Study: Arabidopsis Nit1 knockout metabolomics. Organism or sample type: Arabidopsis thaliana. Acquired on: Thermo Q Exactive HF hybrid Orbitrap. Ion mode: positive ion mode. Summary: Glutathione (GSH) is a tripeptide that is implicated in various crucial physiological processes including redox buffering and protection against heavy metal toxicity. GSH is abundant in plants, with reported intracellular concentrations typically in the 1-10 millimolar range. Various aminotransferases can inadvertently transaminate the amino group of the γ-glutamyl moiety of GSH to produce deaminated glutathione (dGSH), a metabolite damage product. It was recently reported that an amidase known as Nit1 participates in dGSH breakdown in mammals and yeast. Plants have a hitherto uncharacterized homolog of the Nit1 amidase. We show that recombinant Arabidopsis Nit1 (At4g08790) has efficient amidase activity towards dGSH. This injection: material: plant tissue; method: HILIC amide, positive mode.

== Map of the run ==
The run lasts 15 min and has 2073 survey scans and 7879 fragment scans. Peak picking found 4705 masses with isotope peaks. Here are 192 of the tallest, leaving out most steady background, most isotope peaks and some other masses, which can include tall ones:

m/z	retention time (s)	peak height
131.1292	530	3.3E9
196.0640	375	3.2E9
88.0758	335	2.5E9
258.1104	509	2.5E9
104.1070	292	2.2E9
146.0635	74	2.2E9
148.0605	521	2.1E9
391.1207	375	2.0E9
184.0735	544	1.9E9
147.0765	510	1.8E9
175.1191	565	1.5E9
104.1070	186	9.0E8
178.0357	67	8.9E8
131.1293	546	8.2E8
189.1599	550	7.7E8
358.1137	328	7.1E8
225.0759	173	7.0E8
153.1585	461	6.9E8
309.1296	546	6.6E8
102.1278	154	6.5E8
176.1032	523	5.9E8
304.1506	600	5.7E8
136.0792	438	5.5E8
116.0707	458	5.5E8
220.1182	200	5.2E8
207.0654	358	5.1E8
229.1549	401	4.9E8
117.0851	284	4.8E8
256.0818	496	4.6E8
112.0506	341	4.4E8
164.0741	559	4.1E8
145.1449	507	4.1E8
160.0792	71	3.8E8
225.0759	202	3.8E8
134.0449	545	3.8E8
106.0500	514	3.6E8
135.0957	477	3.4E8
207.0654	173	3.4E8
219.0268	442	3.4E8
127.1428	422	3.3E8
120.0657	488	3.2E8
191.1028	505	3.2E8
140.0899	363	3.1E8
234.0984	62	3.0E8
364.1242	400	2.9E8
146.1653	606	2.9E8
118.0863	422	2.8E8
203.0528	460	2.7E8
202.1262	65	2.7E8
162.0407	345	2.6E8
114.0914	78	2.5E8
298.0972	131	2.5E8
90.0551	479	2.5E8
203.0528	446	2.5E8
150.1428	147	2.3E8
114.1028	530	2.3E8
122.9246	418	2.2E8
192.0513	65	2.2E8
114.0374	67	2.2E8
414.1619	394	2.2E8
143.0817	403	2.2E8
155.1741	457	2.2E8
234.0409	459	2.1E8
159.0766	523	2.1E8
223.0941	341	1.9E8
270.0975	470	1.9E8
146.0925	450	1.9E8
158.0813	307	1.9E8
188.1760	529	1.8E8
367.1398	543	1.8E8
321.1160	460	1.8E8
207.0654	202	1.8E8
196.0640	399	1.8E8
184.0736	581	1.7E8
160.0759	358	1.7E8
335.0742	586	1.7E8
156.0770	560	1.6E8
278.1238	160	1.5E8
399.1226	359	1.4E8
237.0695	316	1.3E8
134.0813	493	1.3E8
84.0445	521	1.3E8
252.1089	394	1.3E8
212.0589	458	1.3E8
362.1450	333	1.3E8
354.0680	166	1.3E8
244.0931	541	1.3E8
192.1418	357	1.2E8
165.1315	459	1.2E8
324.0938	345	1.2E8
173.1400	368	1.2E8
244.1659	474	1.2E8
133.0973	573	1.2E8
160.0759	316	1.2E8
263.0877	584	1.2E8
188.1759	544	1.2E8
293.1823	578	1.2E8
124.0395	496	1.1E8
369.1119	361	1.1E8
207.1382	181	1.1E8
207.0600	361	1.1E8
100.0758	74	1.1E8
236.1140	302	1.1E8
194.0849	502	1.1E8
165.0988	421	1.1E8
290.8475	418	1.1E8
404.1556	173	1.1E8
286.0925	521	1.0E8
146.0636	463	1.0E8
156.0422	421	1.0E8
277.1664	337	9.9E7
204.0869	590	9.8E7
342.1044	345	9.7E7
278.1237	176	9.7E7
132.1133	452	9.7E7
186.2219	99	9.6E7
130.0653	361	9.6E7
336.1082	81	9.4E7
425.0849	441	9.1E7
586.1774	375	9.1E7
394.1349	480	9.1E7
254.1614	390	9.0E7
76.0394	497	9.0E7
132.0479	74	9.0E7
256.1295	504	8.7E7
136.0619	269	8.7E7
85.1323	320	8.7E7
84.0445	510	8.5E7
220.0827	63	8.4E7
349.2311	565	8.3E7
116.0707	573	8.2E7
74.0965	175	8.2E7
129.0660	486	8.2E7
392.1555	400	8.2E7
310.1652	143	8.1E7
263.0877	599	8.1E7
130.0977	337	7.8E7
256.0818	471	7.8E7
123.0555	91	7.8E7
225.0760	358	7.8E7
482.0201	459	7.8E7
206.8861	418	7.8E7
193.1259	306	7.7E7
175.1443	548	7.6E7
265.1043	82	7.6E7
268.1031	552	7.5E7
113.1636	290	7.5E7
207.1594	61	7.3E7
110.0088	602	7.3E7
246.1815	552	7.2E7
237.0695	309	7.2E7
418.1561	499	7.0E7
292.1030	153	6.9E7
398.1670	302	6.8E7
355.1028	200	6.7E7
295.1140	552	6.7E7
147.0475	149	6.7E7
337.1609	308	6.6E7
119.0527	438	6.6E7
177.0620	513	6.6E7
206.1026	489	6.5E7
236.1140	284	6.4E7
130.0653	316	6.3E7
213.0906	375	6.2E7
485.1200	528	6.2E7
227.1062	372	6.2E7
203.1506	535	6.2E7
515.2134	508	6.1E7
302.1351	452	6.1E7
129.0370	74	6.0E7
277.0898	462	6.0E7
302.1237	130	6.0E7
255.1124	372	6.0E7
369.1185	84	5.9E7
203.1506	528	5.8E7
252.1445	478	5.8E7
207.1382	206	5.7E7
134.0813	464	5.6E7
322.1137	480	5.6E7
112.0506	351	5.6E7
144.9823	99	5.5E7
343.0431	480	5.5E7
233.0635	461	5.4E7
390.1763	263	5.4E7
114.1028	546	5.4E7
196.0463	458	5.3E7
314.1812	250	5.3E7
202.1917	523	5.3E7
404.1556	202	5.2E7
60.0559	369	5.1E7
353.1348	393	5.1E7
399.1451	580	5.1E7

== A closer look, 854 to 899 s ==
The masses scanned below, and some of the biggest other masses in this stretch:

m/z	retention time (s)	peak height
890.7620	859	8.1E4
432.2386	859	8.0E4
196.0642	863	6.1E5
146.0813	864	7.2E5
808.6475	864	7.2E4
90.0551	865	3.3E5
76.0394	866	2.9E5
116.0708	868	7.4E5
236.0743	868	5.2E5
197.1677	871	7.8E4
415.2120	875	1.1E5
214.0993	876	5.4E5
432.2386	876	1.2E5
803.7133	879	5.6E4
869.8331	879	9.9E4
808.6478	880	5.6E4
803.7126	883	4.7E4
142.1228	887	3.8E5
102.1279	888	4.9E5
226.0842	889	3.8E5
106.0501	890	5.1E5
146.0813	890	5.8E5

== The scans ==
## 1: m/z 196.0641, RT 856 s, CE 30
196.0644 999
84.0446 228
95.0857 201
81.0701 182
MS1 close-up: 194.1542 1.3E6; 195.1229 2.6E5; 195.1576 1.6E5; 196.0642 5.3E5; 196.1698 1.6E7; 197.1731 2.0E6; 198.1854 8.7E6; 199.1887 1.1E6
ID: Likely MES, O=S(=O)(O)CCN1CCOCC1 (C6H13NO4S, [M+H]+). A better scan would help confirm this. The spectrum may be mixed.
Assigned peaks:
- 196.0644: precursor
- 84.0446: C4H6NO+
- 81.0701: C6H9+
Candidates for C6H13NO4S [M+H]+, with the chance of each:
- MES, O=S(=O)(O)CCN1CCOCC1 88%
- other 12%

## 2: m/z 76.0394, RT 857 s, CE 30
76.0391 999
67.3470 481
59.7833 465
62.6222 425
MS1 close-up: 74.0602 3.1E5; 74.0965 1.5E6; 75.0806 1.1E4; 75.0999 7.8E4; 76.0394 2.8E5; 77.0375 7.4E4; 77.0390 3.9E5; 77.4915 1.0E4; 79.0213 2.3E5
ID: Tentative composition C2H6NO2+. A better scan would help confirm this. Some main peaks are unassigned, so the spectrum may be mixed.

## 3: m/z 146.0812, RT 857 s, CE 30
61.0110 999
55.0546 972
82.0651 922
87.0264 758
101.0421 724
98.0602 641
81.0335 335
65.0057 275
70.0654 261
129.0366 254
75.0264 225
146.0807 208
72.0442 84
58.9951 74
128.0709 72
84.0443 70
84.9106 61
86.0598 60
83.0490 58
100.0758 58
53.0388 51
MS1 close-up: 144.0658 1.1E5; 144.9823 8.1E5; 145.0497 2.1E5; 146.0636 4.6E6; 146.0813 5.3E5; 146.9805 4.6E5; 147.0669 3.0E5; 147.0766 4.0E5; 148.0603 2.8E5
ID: The ion is C6H12NO3+. The spectrum may be mixed.

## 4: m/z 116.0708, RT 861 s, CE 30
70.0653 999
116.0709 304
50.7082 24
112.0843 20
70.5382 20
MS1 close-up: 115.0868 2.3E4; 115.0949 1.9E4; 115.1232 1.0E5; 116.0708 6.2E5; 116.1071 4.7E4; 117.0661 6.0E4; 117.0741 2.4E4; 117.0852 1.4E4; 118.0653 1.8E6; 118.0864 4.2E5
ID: [M+H]+ of C5H9NO2: Proline, O=C(O)C1CCCN1. Likely class: Carboxylic acids and derivatives. A better scan would help confirm this.
Assigned peaks:
- 116.0709: precursor
- 70.0653: C4H8N+ pyrrolinium (proline/pyrrolidine immonium)
Candidates for C5H9NO2 [M+H]+, with the chance of each:
- Proline, O=C(O)C1CCCN1 90%
- other 10%

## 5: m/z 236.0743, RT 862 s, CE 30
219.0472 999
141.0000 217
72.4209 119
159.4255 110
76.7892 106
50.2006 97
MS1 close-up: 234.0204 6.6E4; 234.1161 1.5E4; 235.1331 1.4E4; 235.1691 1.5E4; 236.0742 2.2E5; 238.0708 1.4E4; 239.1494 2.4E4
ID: [M+NH4]+ of C12H10O2S: Diphenylsulfone, O=S(=O)(c1ccccc1)c1ccccc1. Likely class: Benzene and substituted derivatives.
Assigned peaks:
- 219.0472: C12H11O2S+ loss of NH3
- 141.0000: C6H5O2S+ from *S(=O)(=O)c1ccccc1
Candidates for C12H10O2S [M+NH4]+, with the chance of each:
- Diphenylsulfone, O=S(=O)(c1ccccc1)c1ccccc1 95%
- other 5%

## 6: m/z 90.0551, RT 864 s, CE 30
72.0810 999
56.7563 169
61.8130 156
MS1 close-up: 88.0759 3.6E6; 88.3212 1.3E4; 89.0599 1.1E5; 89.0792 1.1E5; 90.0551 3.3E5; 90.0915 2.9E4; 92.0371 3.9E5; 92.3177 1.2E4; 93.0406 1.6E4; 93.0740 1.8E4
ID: The ion is C3H8NO2+. A better scan would help confirm this. Some main peaks are unassigned, so the spectrum may be mixed.

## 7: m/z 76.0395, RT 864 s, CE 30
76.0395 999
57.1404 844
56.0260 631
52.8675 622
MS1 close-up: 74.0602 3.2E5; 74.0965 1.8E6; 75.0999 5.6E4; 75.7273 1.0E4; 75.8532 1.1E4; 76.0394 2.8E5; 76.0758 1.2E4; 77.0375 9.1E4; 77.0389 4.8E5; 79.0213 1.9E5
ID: Tentative composition C2H6NO2+. A better scan would help confirm this. Some main peaks are unassigned, so the spectrum may be mixed.

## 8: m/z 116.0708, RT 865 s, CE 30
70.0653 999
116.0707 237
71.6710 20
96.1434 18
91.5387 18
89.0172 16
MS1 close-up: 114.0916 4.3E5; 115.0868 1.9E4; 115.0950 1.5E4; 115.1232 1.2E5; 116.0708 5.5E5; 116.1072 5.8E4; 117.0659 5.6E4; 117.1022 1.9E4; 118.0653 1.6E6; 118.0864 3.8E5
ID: Likely formula C5H9NO2 ([M+H]+, ion C5H10NO2+). Likely class: Carboxylic acids and derivatives. A better scan would help confirm this.
Assigned peaks:
- 116.0707: precursor
- 70.0653: C4H8N+ loss of CH2O2
Candidates for C5H9NO2 [M+H]+, with the chance of each:
- Proline, O=C(O)C1CCCN1 32%
- other 68%

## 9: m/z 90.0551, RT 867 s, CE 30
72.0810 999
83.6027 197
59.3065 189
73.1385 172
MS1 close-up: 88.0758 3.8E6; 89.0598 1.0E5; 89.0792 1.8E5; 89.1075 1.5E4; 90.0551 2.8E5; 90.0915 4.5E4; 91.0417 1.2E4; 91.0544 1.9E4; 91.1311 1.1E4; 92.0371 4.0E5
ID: The ion is C3H8NO2+. A better scan would help confirm this. Some main peaks are unassigned, so the spectrum may be mixed.

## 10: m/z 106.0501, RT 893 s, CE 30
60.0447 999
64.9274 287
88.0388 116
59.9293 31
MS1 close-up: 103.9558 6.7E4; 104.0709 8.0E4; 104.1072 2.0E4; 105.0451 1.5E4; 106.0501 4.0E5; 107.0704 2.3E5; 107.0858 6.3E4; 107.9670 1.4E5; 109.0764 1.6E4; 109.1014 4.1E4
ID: Tentatively SERINE, NC(CO)C(=O)O (C3H7NO3, [M+H]+). Likely class: Carboxylic acids and derivatives.
Assigned peaks:
- 88.0388: C3H6NO2+ loss of H2O
- 60.0447: C2H6NO+ loss of CH2O2
Candidates for C3H7NO3 [M+H]+, with the chance of each:
- SERINE, NC(CO)C(=O)O 62%
- other 38%

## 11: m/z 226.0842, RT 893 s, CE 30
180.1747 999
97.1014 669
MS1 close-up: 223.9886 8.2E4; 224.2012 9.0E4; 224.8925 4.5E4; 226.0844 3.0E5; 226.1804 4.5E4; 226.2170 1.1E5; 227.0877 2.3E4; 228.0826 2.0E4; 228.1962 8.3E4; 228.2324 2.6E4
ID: The ion is C9H17KNO3+. This ion alone may not settle the call.

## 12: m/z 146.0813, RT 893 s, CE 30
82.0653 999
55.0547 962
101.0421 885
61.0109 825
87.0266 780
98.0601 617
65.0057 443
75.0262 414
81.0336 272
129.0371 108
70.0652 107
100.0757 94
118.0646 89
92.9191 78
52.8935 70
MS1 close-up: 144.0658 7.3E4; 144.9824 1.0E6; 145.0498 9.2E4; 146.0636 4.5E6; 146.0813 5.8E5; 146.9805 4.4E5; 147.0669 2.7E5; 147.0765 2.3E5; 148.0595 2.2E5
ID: [M+H]+ of C6H11NO3; a weak lead is N-Isobutyrylglycine, CC(C)C(=O)NCC(=O)O or something close to it. The spectrum may be mixed.

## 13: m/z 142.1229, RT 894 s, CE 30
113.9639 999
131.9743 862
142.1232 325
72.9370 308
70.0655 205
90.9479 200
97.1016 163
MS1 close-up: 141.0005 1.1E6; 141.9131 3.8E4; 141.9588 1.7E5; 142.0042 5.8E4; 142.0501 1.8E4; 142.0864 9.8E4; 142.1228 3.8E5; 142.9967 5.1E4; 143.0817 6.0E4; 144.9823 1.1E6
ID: The ion is C8H16NO+. Possibly formed in the source. Some main peaks are unassigned, so the spectrum may be mixed. The spectrum may be mixed.

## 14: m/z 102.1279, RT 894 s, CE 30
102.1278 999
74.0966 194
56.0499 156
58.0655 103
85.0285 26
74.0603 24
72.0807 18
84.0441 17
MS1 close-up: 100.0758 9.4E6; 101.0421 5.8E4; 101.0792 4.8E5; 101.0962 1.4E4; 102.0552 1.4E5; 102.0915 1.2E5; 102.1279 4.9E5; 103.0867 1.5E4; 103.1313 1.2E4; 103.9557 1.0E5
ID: Likely Triethylamine, CCN(CC)CC (C6H15N, [M+H]+). Likely class: Organonitrogen compounds.
Assigned peaks:
- 102.1278: precursor
- 74.0966: C4H12N+ loss of C2H4
- 72.0807: C4H10N+ loss of C2H6
- 58.0655: C3H8N+ loss of C3H8
Candidates for C6H15N [M+H]+, with the chance of each:
- Triethylamine, CCN(CC)CC 72%
- other 28%

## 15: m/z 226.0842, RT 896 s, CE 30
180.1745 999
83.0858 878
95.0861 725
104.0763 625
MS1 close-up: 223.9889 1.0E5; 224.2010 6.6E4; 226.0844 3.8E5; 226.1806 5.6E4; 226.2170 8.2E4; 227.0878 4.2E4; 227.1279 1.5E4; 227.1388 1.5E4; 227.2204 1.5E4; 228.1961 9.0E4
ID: The ion is C9H17KNO3+. This ion alone may not settle the call.

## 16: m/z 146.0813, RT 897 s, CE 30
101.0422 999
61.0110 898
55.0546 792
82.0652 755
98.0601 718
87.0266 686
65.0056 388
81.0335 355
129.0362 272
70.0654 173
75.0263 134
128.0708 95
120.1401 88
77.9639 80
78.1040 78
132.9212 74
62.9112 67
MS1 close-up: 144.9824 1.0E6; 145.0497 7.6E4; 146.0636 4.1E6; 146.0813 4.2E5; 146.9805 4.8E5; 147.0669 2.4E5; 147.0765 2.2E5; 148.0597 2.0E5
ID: The ion is C6H12NO3+. The spectrum may be mixed.

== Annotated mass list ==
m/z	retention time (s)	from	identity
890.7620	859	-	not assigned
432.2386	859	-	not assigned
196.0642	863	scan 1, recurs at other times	likely MES, C6H13NO4S [M+H]+ (the spectrum may be mixed), usually a lab contaminant (perhaps background, or a peak's tail)
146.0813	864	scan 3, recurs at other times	probably C6H12NO3+ (the spectrum may be mixed) (perhaps background, or a peak's tail)
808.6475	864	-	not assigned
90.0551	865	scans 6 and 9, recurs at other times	probably C3H8NO2+ (the spectrum may be mixed) (perhaps background, or a peak's tail)
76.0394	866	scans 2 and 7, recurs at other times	tentatively C2H6NO2+ (the spectrum may be mixed) (perhaps background, or a peak's tail)
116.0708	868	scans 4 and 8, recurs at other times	likely Proline, C5H9NO2 [M+H]+ (perhaps background, or a peak's tail)
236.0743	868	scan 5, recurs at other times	Diphenylsulfone, C12H10O2S [M+NH4]+, usually a lab contaminant (perhaps background, or a peak's tail)
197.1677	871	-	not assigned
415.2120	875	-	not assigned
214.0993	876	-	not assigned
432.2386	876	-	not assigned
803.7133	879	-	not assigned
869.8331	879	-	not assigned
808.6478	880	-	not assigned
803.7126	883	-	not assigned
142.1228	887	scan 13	probably C8H16NO+ (the spectrum may be mixed)
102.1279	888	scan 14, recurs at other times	likely Triethylamine, C6H15N [M+H]+, usually a lab contaminant (perhaps background, or a peak's tail)
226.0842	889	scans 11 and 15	probably C9H17KNO3+
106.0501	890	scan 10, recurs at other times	tentatively SERINE, C3H7NO3 [M+H]+ (perhaps background, or a peak's tail)
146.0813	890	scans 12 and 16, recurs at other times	tentatively N-Isobutyrylglycine or an isomer, C6H11NO3 [M+H]+ (the spectrum may be mixed) (perhaps background, or a peak's tail)